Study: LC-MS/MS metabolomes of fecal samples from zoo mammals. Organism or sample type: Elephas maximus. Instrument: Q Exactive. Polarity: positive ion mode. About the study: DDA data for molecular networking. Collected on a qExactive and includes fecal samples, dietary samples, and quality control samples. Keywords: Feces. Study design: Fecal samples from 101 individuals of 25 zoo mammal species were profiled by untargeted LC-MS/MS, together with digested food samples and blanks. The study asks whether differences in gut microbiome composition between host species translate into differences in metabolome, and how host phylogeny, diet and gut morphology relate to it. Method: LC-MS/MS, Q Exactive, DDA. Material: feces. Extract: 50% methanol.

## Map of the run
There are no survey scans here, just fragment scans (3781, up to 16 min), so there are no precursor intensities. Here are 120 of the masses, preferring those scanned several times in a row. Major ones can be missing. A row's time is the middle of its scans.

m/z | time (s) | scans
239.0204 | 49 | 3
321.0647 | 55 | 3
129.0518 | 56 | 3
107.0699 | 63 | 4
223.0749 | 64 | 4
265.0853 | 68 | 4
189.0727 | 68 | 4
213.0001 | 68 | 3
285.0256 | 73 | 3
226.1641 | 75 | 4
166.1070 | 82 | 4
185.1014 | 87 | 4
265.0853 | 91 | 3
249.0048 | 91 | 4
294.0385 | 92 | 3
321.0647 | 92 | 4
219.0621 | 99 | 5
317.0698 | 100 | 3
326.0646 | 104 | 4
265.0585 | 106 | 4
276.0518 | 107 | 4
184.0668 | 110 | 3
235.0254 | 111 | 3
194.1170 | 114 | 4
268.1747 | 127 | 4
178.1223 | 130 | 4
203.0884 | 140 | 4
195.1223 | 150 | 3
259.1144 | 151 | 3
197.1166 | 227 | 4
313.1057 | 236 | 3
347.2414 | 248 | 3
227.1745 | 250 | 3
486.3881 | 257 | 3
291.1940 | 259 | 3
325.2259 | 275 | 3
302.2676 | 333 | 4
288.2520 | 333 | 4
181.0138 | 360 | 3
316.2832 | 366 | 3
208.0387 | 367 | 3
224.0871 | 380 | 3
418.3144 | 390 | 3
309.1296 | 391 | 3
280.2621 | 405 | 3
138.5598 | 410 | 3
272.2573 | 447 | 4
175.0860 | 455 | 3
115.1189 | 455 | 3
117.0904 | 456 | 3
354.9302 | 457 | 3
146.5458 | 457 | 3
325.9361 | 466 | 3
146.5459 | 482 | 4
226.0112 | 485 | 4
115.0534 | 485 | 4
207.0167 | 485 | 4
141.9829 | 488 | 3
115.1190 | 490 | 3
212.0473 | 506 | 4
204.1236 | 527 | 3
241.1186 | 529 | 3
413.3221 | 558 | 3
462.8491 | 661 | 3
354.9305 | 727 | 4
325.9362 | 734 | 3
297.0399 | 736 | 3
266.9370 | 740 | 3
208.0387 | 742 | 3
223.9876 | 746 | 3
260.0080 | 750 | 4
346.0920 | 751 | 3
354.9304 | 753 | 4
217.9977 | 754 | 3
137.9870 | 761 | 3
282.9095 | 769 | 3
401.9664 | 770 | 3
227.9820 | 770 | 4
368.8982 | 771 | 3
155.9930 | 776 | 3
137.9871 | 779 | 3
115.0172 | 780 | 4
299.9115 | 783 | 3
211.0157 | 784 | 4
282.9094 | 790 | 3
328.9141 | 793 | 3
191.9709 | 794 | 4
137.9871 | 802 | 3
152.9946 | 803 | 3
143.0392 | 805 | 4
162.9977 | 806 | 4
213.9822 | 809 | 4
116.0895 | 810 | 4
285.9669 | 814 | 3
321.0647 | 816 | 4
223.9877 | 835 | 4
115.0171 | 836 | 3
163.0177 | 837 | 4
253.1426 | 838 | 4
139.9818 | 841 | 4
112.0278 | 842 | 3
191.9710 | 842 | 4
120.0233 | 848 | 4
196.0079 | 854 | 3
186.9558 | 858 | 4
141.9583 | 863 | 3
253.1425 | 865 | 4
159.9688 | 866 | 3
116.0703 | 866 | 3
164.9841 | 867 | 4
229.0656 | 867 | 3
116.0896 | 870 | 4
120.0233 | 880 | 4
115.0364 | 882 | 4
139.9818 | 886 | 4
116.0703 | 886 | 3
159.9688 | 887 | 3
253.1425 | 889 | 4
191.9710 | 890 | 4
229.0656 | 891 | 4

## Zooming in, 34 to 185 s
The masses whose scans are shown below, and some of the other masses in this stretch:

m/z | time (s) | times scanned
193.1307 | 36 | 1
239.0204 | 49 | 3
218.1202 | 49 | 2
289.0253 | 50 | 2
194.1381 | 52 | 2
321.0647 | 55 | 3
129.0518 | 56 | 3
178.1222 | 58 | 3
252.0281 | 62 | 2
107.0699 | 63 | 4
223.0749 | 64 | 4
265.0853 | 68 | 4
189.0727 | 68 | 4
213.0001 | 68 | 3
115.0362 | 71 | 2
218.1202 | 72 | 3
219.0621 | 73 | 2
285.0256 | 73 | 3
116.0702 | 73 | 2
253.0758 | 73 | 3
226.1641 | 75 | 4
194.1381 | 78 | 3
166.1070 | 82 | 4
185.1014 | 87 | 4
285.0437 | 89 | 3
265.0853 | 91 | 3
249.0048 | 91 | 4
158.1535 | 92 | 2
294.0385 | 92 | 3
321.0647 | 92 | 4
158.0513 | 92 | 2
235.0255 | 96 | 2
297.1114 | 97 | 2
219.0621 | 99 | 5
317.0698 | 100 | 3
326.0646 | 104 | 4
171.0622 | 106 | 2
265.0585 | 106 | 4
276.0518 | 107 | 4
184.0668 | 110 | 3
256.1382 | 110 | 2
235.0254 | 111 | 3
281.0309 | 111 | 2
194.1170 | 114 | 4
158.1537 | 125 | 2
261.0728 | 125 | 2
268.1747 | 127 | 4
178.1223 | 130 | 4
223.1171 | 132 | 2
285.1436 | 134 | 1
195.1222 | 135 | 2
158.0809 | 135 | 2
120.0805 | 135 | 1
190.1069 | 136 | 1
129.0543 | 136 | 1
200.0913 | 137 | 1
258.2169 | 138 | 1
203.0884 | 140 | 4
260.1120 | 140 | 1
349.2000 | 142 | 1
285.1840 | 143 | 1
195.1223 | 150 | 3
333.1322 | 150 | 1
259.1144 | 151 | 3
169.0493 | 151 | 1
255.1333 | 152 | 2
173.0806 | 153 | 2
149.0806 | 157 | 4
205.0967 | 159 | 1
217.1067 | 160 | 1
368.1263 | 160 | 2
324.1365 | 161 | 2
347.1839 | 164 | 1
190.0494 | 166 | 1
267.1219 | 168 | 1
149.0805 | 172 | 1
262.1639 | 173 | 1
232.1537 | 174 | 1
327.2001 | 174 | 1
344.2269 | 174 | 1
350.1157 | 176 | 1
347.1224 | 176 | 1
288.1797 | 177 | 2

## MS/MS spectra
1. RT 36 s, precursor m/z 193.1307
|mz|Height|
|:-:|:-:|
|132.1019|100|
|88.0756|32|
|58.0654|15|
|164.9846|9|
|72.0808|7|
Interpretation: Tentative composition C9H18N2NaO+. Another ion of the same compound would help confirm this.

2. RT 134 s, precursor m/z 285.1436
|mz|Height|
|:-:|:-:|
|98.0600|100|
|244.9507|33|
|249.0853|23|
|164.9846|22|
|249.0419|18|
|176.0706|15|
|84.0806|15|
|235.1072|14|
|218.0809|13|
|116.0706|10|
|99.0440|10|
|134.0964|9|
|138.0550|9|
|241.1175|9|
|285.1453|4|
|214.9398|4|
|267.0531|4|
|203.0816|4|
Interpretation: Tentative composition C13H21N2O5+. (p = 0.57).
Peak formulas, by exact mass:
- 84.0806: C5H10N+
- 98.0600: C5H8NO+ (C8H13NO4 lost)
- 99.0440: C5H7O2+ (C8H14N2O3 lost)
- 116.0706: C5H10NO2+ (C8H11NO3 lost)
- 134.0964: C9H12N+ (C4H9NO5 lost)
- 138.0550: C7H8NO2+ (C6H13NO3 lost)
- 176.0706: C10H10NO2+
- 218.0809: C12H12NO3+
- 235.1072: C12H15N2O3+
- 241.1175: C11H17N2O4+ (C2H4O lost)
- 285.1453: C13H21N2O5+ (precursor)

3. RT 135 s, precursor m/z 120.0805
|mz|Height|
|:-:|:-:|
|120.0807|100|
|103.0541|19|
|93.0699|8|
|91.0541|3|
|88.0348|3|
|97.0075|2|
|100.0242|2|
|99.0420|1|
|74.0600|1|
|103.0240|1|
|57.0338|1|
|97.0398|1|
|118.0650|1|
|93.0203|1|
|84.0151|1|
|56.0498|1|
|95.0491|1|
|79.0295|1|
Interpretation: Ion formula C8H10N+; adduct and structure open. (p = 1.00).
Peak formulas, by exact mass:
- 91.0541: C7H7+ (CH3N lost)
- 93.0699: C7H9+ (HCN lost)
- 103.0541: C8H7+ (NH3 lost)
- 120.0807: C8H10N+ (precursor)

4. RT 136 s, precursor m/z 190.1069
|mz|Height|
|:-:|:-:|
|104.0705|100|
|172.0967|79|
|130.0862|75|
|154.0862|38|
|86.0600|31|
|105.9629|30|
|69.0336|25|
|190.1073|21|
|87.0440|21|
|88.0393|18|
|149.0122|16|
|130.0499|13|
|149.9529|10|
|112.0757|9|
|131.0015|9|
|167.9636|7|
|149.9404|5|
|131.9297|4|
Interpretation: Ion formula C8H16NO4+; adduct and structure open. (p = 1.00).
Peak formulas, by exact mass:
- 69.0336: C4H5O+ (C4H11NO3 lost)
- 86.0600: C4H8NO+ (C4H8O3 lost)
- 87.0440: C4H7O2+ (C4H9NO2 lost)
- 88.0393: C3H6NO2+ (C5H10O2 lost)
- 104.0705: C4H10NO2+ (C4H6O2 lost)
- 112.0757: C6H10NO+ (C2H6O3 lost)
- 130.0499: C5H8NO3+ (C3H8O lost)
- 130.0862: C6H12NO2+ (C2H4O2 lost)
- 154.0862: C8H12NO2+ (2 H2O lost)
- 172.0967: C8H14NO3+ (H2O lost)
- 190.1073: C8H16NO4+ (precursor)

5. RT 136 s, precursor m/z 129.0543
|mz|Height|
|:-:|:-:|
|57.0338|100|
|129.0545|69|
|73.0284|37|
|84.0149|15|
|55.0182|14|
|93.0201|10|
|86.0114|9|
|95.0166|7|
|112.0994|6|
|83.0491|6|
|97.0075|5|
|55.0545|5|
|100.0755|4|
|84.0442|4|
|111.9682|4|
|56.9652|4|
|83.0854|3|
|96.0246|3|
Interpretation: Ion formula C6H9O3+; adduct and structure open. (p = 0.99).
Peak formulas, by exact mass:
- 55.0182: C3H3O+ (C3H6O2 lost)
- 55.0545: C4H7+ (C2H2O3 lost)
- 57.0338: C3H5O+ (C3H4O2 lost)
- 73.0284: C3H5O2+ (C3H4O lost)
- 83.0491: C5H7O+ (CH2O2 lost)
- 129.0545: C6H9O3+ (precursor)

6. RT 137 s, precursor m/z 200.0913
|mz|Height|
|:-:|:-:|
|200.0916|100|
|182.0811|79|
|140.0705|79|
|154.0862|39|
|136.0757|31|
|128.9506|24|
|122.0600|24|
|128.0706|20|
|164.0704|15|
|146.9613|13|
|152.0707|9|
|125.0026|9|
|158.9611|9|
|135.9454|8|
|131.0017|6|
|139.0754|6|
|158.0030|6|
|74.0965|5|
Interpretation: Ion formula C9H14NO4+; adduct and structure open. (p = 0.96).
Peak formulas, by exact mass:
- 122.0600: C7H8NO+ (C2H6O3 lost)
- 128.0706: C6H10NO2+ (C3H4O2 lost)
- 136.0757: C8H10NO+ (CH2O2 + H2O lost)
- 139.0754: C8H11O2+ (CH3NO2 lost)
- 140.0705: C7H10NO2+ (C2H4O2 lost)
- 152.0707: C8H10NO2+ (CH4O2 lost)
- 154.0862: C8H12NO2+ (CH2O2 lost)
- 164.0704: C9H10NO2+ (2 H2O lost)
- 182.0811: C9H12NO3+ (H2O lost)
- 200.0916: C9H14NO4+ (precursor)

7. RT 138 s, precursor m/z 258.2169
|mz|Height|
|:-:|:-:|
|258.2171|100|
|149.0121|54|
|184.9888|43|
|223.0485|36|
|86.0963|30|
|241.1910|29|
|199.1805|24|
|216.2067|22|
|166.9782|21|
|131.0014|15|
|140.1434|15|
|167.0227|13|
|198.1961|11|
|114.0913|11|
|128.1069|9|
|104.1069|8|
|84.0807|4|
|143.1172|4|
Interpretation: Neutral losses: NH3 to 241.1910, C2H2O to 216.2067, C2H4O2 to 198.1961. By mass alone: 140.1434 C9H18N+, 128.1069 C7H14NO+, 114.0913 C6H12NO+, 104.1069 C5H14NO+, 86.0963 C5H12N+, 84.0807 C5H10N+. Often a marker: 86.0963 (leucine or isoleucine immonium); isomers are possible. Formula: undetermined. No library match.

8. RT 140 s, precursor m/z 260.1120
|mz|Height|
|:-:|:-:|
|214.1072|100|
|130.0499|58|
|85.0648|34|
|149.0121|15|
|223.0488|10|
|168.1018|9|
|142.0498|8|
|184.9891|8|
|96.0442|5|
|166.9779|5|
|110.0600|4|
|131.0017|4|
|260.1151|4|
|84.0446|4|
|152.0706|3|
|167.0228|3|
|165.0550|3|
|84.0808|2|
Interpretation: C11H18NO6+; most likely C11H17NO6 as [M+H]+. No structure assigned. (p = 0.95). Class: Carboxylic acids and derivatives.
Peak formulas, by exact mass:
- 85.0648: C5H9O+ (C6H9NO5 lost)
- 96.0442: C5H6NO+ (C6H12O5 lost)
- 130.0499: C5H8NO3+ (C6H10O3 lost)
- 142.0498: C6H8NO3+ (C5H10O3 lost)
- 168.1018: C9H14NO2+ (C2H4O4 lost)
- 214.1072: C10H16NO4+ (CH2O2 lost)
- 260.1151: C11H18NO6+ (precursor)

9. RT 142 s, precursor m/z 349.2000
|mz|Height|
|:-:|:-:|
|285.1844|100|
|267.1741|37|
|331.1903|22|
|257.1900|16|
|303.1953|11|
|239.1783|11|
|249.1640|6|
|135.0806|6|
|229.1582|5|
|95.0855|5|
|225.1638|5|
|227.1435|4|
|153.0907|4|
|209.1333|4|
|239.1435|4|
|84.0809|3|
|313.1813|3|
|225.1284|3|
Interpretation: Ion formula C20H29O5+; adduct and structure open. (p = 1.00).
Peak formulas, by exact mass:
- 95.0855: C7H11+
- 135.0806: C9H11O+
- 225.1638: C17H21+ (C3H8O5 lost)
- 227.1435: C16H19O+ (C4H10O4 lost)
- 229.1582: C16H21O+ (C4H8O4 lost)
- 239.1783: C18H23+ (C2H6O5 lost)
- 249.1640: C19H21+
- 257.1900: C18H25O+ (C2H4O4 lost)
- 267.1741: C19H23O+
- 285.1844: C19H25O2+ (CH2O2 + H2O lost)
- 303.1953: C19H27O3+ (CH2O2 lost)
- 331.1903: C20H27O4+ (H2O lost)

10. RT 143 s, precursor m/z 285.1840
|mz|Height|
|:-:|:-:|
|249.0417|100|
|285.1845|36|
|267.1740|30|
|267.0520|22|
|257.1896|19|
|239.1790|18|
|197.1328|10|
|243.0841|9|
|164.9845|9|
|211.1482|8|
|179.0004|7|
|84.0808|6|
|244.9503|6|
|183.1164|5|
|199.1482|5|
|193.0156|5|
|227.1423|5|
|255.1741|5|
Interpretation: Ion formula C19H25O2+; adduct and structure open. This scan alone may not settle the call. Much of the strong signal is not assigned to this ion.

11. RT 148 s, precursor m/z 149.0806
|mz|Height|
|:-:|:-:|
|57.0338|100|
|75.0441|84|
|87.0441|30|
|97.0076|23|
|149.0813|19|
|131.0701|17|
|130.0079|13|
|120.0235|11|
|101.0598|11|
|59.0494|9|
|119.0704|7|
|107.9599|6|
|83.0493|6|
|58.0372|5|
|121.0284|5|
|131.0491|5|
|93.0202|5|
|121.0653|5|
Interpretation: Ion formula C6H13O4+; adduct and structure open. (p = 0.99).
Peak formulas, by exact mass:
- 57.0338: C3H5O+ (C3H8O3 lost)
- 59.0494: C3H7O+ (C3H6O3 lost)
- 75.0441: C3H7O2+ (C3H6O2 lost)
- 83.0493: C5H7O+
- 87.0441: C4H7O2+ (C2H6O2 lost)
- 101.0598: C5H9O2+ (CH4O2 lost)
- 119.0704: C5H11O3+ (CH2O lost)
- 131.0701: C6H11O3+ (H2O lost)
- 149.0813: C6H13O4+ (precursor)

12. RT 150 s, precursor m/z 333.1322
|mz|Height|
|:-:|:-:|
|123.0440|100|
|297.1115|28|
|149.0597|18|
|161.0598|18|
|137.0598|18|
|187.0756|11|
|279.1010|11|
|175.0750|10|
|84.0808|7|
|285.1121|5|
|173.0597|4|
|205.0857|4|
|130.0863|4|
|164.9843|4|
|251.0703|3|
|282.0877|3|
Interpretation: Ion formula C18H21O6+; adduct and structure open. (p = 0.98).
Peak formulas, by exact mass:
- 123.0440: C7H7O2+
- 137.0598: C8H9O2+ (C10H12O4 lost)
- 149.0597: C9H9O2+ (C9H12O4 lost)
- 161.0598: C10H9O2+ (C8H12O4 lost)
- 173.0597: C11H9O2+ (C7H12O4 lost)
- 175.0750: C11H11O2+ (C7H10O4 lost)
- 187.0756: C12H11O2+ (C6H10O4 lost)
- 205.0857: C12H13O3+ (C6H8O3 lost)
- 279.1010: C18H15O3+ (3 H2O lost)
- 285.1121: C17H17O4+ (CH4O2 lost)
- 297.1115: C18H17O4+ (2 H2O lost)

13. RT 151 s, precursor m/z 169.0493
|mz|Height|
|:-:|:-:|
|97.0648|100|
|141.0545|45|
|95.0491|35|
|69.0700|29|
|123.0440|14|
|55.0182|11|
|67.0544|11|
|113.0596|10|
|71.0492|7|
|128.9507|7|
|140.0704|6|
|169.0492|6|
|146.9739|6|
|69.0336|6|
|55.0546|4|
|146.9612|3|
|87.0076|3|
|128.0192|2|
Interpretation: Ion formula C8H9O4+; adduct and structure open. (p = 0.99).
Ranked candidates for C8H8O4 [M+H]+:
- Norcantharidin, O=C1OC(=O)C2C3CCC(O3)C12 11%
- something else 89%
Peak formulas, by exact mass:
- 55.0182: C3H3O+ (C5H6O3 lost)
- 55.0546: C4H7+ (C4H2O4 lost)
- 67.0544: C5H7+ (C3H2O4 lost)
- 69.0336: C4H5O+ (C4H4O3 lost)
- 69.0700: C5H9+ (C3O4 lost)
- 71.0492: C4H7O+ (C4H2O3 lost)
- 95.0491: C6H7O+ (C2H2O3 lost)
- 97.0648: C6H9O+ (C2O3 lost)
- 113.0596: C6H9O2+ (C2O2 lost)
- 123.0440: C7H7O2+ (CH2O2 lost)
- 141.0545: C7H9O3+ (CO lost)
- 169.0492: C8H9O4+ (precursor)

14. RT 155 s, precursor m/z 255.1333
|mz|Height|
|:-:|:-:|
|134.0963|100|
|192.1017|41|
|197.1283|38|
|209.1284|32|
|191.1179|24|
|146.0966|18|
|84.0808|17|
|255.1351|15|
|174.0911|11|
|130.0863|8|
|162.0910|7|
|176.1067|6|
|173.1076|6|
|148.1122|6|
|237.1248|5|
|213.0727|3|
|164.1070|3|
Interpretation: C12H19N2O4+; most likely C12H18N2O4 as [M+H]+. No structure assigned. (p = 0.99).
Ranked candidates for C12H18N2O4 [M+H]+:
- pyrraline, NC(CCCCn1c(C=O)ccc1CO)C(=O)O 9%
- NC(CCCCn1cccc1C(=O)CO)C(=O)O (in silico) 5%
- something else 86%
Peak formulas, by exact mass:
- 84.0808: C5H10N+ (C7H9NO4 lost)
- 130.0863: C6H12NO2+ (C6H7NO2 lost)
- 134.0963: C9H12N+ (C3H7NO4 lost)
- 146.0966: C10H12N+ (C2H7NO4 lost)
- 148.1122: C10H14N+ (C2H5NO4 lost)
- 162.0910: C10H12NO+ (C2H7NO3 lost)
- 173.1076: C11H13N2+
- 174.0911: C11H12NO+
- 176.1067: C11H14NO+ (CH5NO3 lost)
- 191.1179: C11H15N2O+ (CH2O2 + H2O lost)
- 192.1017: C11H14NO2+ (CH5NO2 lost)
- 197.1283: C10H17N2O2+ (C2H2O2 lost)
- 209.1284: C11H17N2O2+ (CH2O2 lost)
- 255.1351: C12H19N2O4+ (precursor)

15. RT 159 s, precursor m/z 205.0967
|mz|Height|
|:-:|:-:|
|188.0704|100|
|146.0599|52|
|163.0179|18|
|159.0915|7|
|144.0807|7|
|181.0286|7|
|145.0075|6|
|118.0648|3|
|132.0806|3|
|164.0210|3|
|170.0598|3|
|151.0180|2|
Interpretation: [M+H]+ of Tryptophan (C11H12N2O2); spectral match. C(c1c[nH]c2ccccc12)C(N)C(=O)O Alternative with the same formula: O=C(O)CNCc1c[nH]c2ccccc12.
Peak formulas, by exact mass:
- 118.0648: C8H8N+ (C3H5NO2 lost)
- 132.0806: C9H10N+ (C2H3NO2 lost)
- 144.0807: C10H10N+ (CH3NO2 lost)
- 146.0599: C9H8NO+ (C2H5NO lost)
- 159.0915: C10H11N2+ (CH2O2 lost)
- 170.0598: C11H8NO+ (H2O + NH3 lost)
- 188.0704: C11H10NO2+ (NH3 lost)

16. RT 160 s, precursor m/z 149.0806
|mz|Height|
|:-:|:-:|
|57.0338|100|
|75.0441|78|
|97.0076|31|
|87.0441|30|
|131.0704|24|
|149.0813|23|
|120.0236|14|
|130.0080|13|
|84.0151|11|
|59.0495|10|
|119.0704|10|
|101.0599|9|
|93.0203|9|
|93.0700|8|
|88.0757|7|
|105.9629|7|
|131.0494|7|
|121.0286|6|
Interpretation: Ion formula C6H13O4+; adduct and structure open. (p = 0.99).
Peak formulas, by exact mass:
- 57.0338: C3H5O+ (C3H8O3 lost)
- 59.0495: C3H7O+ (C3H6O3 lost)
- 75.0441: C3H7O2+ (C3H6O2 lost)
- 87.0441: C4H7O2+ (C2H6O2 lost)
- 101.0599: C5H9O2+ (CH4O2 lost)
- 119.0704: C5H11O3+ (CH2O lost)
- 131.0704: C6H11O3+ (H2O lost)
- 149.0813: C6H13O4+ (precursor)

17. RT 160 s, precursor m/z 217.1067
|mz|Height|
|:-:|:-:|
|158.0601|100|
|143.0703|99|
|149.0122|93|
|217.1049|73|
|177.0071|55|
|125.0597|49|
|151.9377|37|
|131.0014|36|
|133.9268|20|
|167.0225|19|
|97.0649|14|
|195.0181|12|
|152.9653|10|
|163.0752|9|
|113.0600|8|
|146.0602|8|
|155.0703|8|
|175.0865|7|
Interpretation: By mass alone: 155.0703 C8H11O3+, 143.0703 C7H11O3+, 125.0597 C7H9O2+, 113.0600 C6H9O2+, 97.0649 C6H9O+. Formula: undetermined. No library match.

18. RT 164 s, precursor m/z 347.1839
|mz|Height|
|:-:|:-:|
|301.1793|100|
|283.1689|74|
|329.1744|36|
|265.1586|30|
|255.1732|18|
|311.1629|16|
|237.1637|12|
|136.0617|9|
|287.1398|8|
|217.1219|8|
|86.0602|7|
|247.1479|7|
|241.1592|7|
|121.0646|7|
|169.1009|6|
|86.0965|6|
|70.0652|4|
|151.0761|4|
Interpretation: C20H27O5+; most likely C20H26O5 as [M+H]+. No structure assigned. (p = 0.84).
Ranked candidates for C20H26O5 [M+H]+:
- Macrocalin A, C=C1C(=O)C23CC1CCC2C12COC(O)C1C(C)(C)CCC2OC3=O 6%
- Gibberellin A44, C=C1CC23CC1(O)CCC2C12CCCC(C)(C(=O)OC1)C2C3C(=O)O 6%
- C=C1C2CCC3C(C2)(C(=O)OCC32C3CCC4(C)COC(O3)C42)C1O 5%
- C=C1C(=O)C23CC1CCC2(O)C1(C)CCCC2(C)C(=O)OC(C21)C3O 3%
- something else 80%
Peak formulas, by exact mass:
- 121.0646: C8H9O+
- 169.1009: C13H13+ (C7H14O5 lost)
- 217.1219: C14H17O2+ (C6H10O3 lost)
- 237.1637: C18H21+ (C2H6O5 lost)
- 241.1592: C17H21O+ (C3H6O4 lost)
- 247.1479: C19H19+
- 255.1732: C18H23O+ (C2H4O4 lost)
- 265.1586: C19H21O+
- 283.1689: C19H23O2+ (CH2O2 + H2O lost)
- 301.1793: C19H25O3+ (CH2O2 lost)
- 311.1629: C20H23O3+ (2 H2O lost)
- 329.1744: C20H25O4+ (H2O lost)

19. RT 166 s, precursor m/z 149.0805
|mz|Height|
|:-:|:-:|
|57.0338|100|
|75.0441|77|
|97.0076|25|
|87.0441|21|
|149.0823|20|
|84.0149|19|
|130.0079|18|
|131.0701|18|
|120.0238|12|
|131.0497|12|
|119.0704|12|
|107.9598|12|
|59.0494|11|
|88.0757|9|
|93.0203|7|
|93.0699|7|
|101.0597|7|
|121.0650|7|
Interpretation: Ion formula C6H13O4+; adduct and structure open. (p = 0.99).
Peak formulas, by exact mass:
- 57.0338: C3H5O+ (C3H8O3 lost)
- 59.0494: C3H7O+ (C3H6O3 lost)
- 75.0441: C3H7O2+ (C3H6O2 lost)
- 87.0441: C4H7O2+ (C2H6O2 lost)
- 101.0597: C5H9O2+ (CH4O2 lost)
- 119.0704: C5H11O3+ (CH2O lost)
- 131.0701: C6H11O3+ (H2O lost)
- 149.0823: C6H13O4+ (precursor)

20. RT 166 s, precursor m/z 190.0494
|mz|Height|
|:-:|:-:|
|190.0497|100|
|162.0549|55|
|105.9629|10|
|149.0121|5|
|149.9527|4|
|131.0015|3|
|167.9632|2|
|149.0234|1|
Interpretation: C10H8NO3+; most likely C10H7NO3 as [M+H]+. No structure assigned. (p = 0.97).
Peak formulas, by exact mass:
- 162.0549: C9H8NO2+ (CO lost)
- 190.0497: C10H8NO3+ (precursor)

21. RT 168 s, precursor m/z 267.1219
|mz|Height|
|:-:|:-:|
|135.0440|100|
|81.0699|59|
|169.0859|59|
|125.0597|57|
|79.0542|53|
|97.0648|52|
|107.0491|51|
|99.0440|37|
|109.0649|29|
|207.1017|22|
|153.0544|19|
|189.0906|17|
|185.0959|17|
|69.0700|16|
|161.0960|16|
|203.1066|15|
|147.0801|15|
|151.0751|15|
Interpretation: Ion formula C14H19O5+; adduct and structure open. (p = 1.00).
Peak formulas, by exact mass:
- 69.0700: C5H9+ (C9H10O5 lost)
- 79.0542: C6H7+ (C8H12O5 lost)
- 81.0699: C6H9+ (C8H10O5 lost)
- 97.0648: C6H9O+ (C8H10O4 lost)
- 99.0440: C5H7O2+ (C9H12O3 lost)
- 107.0491: C7H7O+ (C7H12O4 lost)
- 109.0649: C7H9O+ (C7H10O4 lost)
- 125.0597: C7H9O2+ (C7H10O3 lost)
- 135.0440: C8H7O2+ (C6H12O3 lost)
- 147.0801: C10H11O+ (C4H8O4 lost)
- 151.0751: C9H11O2+ (C5H8O3 lost)
- 153.0544: C8H9O3+ (C6H10O2 lost)
- 161.0960: C11H13O+ (C3H6O4 lost)
- 169.0859: C9H13O3+ (C5H6O2 lost)
- 185.0959: C13H13O+
- 189.0906: C12H13O2+ (C2H6O3 lost)
- 203.1066: C13H15O2+ (CH2O2 + H2O lost)
- 207.1017: C12H15O3+ (C2H4O2 lost)

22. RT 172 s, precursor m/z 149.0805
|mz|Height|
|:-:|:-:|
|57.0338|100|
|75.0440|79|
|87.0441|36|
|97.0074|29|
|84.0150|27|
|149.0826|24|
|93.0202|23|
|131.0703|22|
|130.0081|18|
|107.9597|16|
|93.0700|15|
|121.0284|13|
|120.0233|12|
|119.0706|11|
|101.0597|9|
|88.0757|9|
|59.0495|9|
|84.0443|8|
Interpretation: Ion formula C6H13O4+; adduct and structure open. (p = 0.99).
Peak formulas, by exact mass:
- 57.0338: C3H5O+ (C3H8O3 lost)
- 59.0495: C3H7O+ (C3H6O3 lost)
- 75.0440: C3H7O2+ (C3H6O2 lost)
- 87.0441: C4H7O2+ (C2H6O2 lost)
- 101.0597: C5H9O2+ (CH4O2 lost)
- 119.0706: C5H11O3+ (CH2O lost)
- 131.0703: C6H11O3+ (H2O lost)

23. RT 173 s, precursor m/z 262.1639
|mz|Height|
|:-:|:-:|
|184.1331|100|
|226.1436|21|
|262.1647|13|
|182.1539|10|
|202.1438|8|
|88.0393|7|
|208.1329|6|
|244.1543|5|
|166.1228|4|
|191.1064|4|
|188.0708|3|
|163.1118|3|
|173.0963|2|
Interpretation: Ion formula C12H24NO5+; adduct and structure open. (p = 1.00).
Peak formulas, by exact mass:
- 88.0393: C3H6NO2+ (C9H18O3 lost)
- 166.1228: C10H16NO+
- 182.1539: C11H20NO+ (CH4O4 lost)
- 184.1331: C10H18NO2+ (C2H6O3 lost)
- 202.1438: C10H20NO3+ (C2H4O2 lost)
- 208.1329: C12H18NO2+ (3 H2O lost)
- 226.1436: C12H20NO3+ (2 H2O lost)
- 244.1543: C12H22NO4+ (H2O lost)
- 262.1647: C12H24NO5+ (precursor)

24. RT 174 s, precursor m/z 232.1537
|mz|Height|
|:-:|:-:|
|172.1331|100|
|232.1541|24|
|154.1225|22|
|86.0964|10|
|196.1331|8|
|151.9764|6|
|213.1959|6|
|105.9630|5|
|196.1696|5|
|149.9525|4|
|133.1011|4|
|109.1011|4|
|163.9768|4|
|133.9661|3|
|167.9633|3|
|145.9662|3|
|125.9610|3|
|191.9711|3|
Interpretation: Ion formula C11H22NO4+; adduct and structure open. (p = 1.00).
Peak formulas, by exact mass:
- 86.0964: C5H12N+ (C6H10O4 lost)
- 109.1011: C8H13+ (C3H9NO4 lost)
- 133.1011: C10H13+
- 154.1225: C9H16NO+ (C2H6O3 lost)
- 172.1331: C9H18NO2+ (C2H4O2 lost)
- 196.1331: C11H18NO2+ (2 H2O lost)
- 232.1541: C11H22NO4+ (precursor)

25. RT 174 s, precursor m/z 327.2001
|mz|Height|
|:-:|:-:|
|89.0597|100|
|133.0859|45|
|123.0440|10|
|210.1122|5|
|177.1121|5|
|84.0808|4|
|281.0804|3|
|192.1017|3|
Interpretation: Best structure, with high confidence: heptaethylene glycol, OCCOCCOCCOCCOCCOCCOCCO (C14H30O8, [M+H]+). (p = 0.97). Class: Organooxygen compounds.
Ranked candidates for C14H30O8 [M+H]+:
- heptaethylene glycol, OCCOCCOCCOCCOCCOCCOCCO 97%
- something else 3%
Peak formulas, by exact mass:
- 89.0597: C4H9O2+ (*CCOCCO)
- 123.0440: C7H7O2+
- 133.0859: C6H13O3+ (*CCOCCOCCO)
- 177.1121: C8H17O4+ (*CCOCCOCCOCCO)

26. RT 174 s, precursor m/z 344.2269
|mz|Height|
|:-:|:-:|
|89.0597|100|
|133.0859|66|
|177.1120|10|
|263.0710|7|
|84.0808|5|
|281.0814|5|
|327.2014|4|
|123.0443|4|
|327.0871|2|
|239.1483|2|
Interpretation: Elutes with scan 25, and the two masses fit one molecule, C14H30O8, as [M+H]+ there and [M+NH4]+ here. Best structure, with high confidence: heptaethylene glycol, OCCOCCOCCOCCOCCOCCOCCO (C14H30O8, [M+NH4]+). (p = 0.93). Class: Organooxygen compounds.
Ranked candidates for C14H30O8 [M+NH4]+:
- heptaethylene glycol, OCCOCCOCCOCCOCCOCCOCCO 93%
- something else 7%
Peak formulas, by exact mass:
- 89.0597: C4H9O2+ (*CCOCCO)
- 123.0443: C7H7O2+
- 133.0859: C6H13O3+ (*CCOCCOCCO)
- 177.1120: C8H17O4+ (*CCOCCOCCOCCO)
- 327.2014: C14H31O8+ (NH3 lost)

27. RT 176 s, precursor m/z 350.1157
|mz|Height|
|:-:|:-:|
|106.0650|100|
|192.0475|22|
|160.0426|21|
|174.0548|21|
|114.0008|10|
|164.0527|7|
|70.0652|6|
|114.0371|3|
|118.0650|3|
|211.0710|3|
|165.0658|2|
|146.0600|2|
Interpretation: [M+H]+, C16H19N3O4S, CC1(C)SC2C(NC(=O)C(N)c3ccccc3)C(=O)N2C1C(=O)O, Ampicillin [level 2]. Class: Organoheterocyclic compounds > Lactams.
Peak formulas, by exact mass:
- 70.0652: C4H8N+
- 106.0650: C7H8N+ (*C(N)c1ccccc1)
- 114.0008: C4H4NOS+
- 114.0371: C5H8NS+
- 118.0650: C8H8N+
- 146.0600: C9H8NO+
- 160.0426: C6H10NO2S+ (C10H10N2O2 lost)
- 164.0527: C9H10NS+ (C7H10N2O4 lost)
- 165.0658: C8H9N2O2+ (C8H11NO2S lost)
- 174.0548: C10H8NO2+ (C6H12N2O2S lost)
- 192.0475: C10H10NOS+ (C6H10N2O3 lost)
- 211.0710: C9H11N2O4+ (C7H9NS lost)

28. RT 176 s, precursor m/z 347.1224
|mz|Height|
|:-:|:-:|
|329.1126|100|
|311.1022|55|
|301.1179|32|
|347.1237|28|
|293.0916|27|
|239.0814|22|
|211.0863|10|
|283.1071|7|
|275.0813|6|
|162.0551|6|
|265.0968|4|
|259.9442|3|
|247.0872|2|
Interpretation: C17H19N2O6+; most likely C17H18N2O6 as [M+H]+. No structure assigned. (p = 0.99). Class: Harmala alkaloids.
Ranked candidates for C17H18N2O6 [M+H]+:
- O=C(O)c1cc2c([nH]c3ccccc32)c(C(O)CC(O)C(O)CO)n1 (in silico) 13%
- O=C(O)C(O)CC(O)C(O)C(O)c1nccc2c1[nH]c1ccccc12 (in silico) 4%
- something else 83%
Peak formulas, by exact mass:
- 162.0551: C9H8NO2+ (C8H11NO4 lost)
- 211.0863: C13H11N2O+ (C4H8O5 lost)
- 239.0814: C14H11N2O2+ (C3H8O4 lost)
- 275.0813: C17H11N2O2+
- 283.1071: C16H15N2O3+ (CH2O2 + H2O lost)
- 293.0916: C17H13N2O3+ (3 H2O lost)
- 301.1179: C16H17N2O4+ (CH2O2 lost)
- 311.1022: C17H15N2O4+ (2 H2O lost)
- 329.1126: C17H17N2O5+ (H2O lost)
- 347.1237: C17H19N2O6+ (precursor)

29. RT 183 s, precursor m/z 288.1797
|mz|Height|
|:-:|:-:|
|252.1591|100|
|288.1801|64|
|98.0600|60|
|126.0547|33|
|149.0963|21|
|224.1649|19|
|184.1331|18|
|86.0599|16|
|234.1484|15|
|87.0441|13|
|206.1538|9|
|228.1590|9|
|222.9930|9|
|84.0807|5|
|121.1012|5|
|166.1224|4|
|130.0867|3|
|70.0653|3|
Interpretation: C14H26NO5+; most likely C14H25NO5 as [M+H]+. No structure assigned. (p = 0.86).
Peak formulas, by exact mass:
- 84.0807: C5H10N+
- 86.0599: C4H8NO+
- 87.0441: C4H7O2+
- 98.0600: C5H8NO+ (C9H18O4 lost)
- 121.1012: C9H13+ (C5H13NO5 lost)
- 126.0547: C6H8NO2+ (C8H18O3 lost)
- 149.0963: C10H13O+
- 184.1331: C10H18NO2+ (C4H8O3 lost)
- 206.1538: C13H20NO+
- 224.1649: C13H22NO2+ (CH2O2 + H2O lost)
- 228.1590: C12H22NO3+ (C2H4O2 lost)
- 234.1484: C14H20NO2+ (3 H2O lost)
- 252.1591: C14H22NO3+ (2 H2O lost)
- 288.1801: C14H26NO5+ (precursor)

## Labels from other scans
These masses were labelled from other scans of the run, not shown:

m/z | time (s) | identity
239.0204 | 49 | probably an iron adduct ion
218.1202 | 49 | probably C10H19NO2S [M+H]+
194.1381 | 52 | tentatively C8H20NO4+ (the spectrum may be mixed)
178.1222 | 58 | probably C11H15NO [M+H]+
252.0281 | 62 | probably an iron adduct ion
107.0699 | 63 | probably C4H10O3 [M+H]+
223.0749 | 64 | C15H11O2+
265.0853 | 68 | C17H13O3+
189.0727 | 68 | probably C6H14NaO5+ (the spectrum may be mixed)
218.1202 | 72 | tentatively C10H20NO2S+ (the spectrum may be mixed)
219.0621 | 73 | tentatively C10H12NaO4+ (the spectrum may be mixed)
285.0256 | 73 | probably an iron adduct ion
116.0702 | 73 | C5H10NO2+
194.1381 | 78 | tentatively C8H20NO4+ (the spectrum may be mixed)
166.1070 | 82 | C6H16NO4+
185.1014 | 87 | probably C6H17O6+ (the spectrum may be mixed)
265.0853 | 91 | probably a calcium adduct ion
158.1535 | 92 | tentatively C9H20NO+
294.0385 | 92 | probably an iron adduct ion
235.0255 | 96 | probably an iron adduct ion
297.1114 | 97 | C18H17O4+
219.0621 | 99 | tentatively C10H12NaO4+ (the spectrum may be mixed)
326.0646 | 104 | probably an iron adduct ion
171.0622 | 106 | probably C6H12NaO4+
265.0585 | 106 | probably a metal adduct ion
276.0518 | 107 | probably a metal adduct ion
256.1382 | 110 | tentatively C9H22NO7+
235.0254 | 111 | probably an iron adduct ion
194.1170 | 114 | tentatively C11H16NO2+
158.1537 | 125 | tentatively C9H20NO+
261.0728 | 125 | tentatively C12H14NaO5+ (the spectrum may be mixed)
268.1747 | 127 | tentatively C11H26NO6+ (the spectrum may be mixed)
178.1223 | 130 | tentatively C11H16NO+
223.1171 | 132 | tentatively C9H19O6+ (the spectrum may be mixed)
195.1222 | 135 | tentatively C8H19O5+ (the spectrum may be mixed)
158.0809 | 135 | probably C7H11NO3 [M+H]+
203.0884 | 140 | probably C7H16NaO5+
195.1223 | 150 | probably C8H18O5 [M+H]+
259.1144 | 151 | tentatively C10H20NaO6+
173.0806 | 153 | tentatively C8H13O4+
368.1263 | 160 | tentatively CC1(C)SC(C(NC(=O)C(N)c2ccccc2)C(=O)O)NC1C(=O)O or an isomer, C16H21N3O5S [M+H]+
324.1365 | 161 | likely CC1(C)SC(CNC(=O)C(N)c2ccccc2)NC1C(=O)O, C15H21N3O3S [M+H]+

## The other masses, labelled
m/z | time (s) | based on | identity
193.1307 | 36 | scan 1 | tentatively C9H18N2NaO+
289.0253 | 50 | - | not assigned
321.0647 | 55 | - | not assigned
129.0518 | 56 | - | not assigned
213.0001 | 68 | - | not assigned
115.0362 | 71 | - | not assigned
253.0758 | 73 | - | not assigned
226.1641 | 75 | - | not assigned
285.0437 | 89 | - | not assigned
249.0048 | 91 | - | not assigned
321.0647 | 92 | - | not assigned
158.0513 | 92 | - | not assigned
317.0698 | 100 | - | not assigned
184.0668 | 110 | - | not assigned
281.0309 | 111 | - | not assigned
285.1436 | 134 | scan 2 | tentatively C13H21N2O5+
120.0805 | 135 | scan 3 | C8H10N+
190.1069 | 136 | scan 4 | C8H16NO4+
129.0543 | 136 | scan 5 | C6H9O3+
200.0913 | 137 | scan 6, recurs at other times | C9H14NO4+ (perhaps background, or a peak's tail)
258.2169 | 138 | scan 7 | not assigned
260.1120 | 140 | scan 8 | probably C11H17NO6 [M+H]+
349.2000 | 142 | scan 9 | C20H29O5+
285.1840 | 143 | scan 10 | probably C19H25O2+ (the spectrum may be mixed)
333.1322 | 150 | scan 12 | C18H21O6+
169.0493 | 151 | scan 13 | C8H9O4+
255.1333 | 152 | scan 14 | probably C12H18N2O4 [M+H]+
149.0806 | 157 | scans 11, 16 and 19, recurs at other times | C6H13O4+ (perhaps background, or a peak's tail)
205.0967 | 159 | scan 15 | putatively Tryptophan or an isomer, C11H12N2O2 [M+H]+
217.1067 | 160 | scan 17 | not assigned
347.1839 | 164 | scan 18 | probably C20H26O5 [M+H]+
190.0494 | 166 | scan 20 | probably C10H7NO3 [M+H]+
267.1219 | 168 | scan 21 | C14H19O5+
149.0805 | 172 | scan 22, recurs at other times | C6H13O4+ (perhaps background, or a peak's tail)
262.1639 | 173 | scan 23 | C12H24NO5+
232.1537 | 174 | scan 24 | C11H22NO4+
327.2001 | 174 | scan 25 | heptaethylene glycol, C14H30O8 [M+H]+, usually a lab contaminant
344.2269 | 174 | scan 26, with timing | probably [M+NH4]+ of the molecule that gives 327.2001 (heptaethylene glycol), usually a lab contaminant
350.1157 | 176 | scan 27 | putatively Ampicillin, C16H19N3O4S [M+H]+
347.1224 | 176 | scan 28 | probably C17H18N2O6 [M+H]+
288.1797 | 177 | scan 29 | probably C14H25NO5 [M+H]+

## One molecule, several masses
- At 174 s, 2 masses probably come from one molecule, heptaethylene glycol (C14H30O8), usually a lab contaminant: 327.2001 [M+H]+ and 344.2269 [M+NH4]+.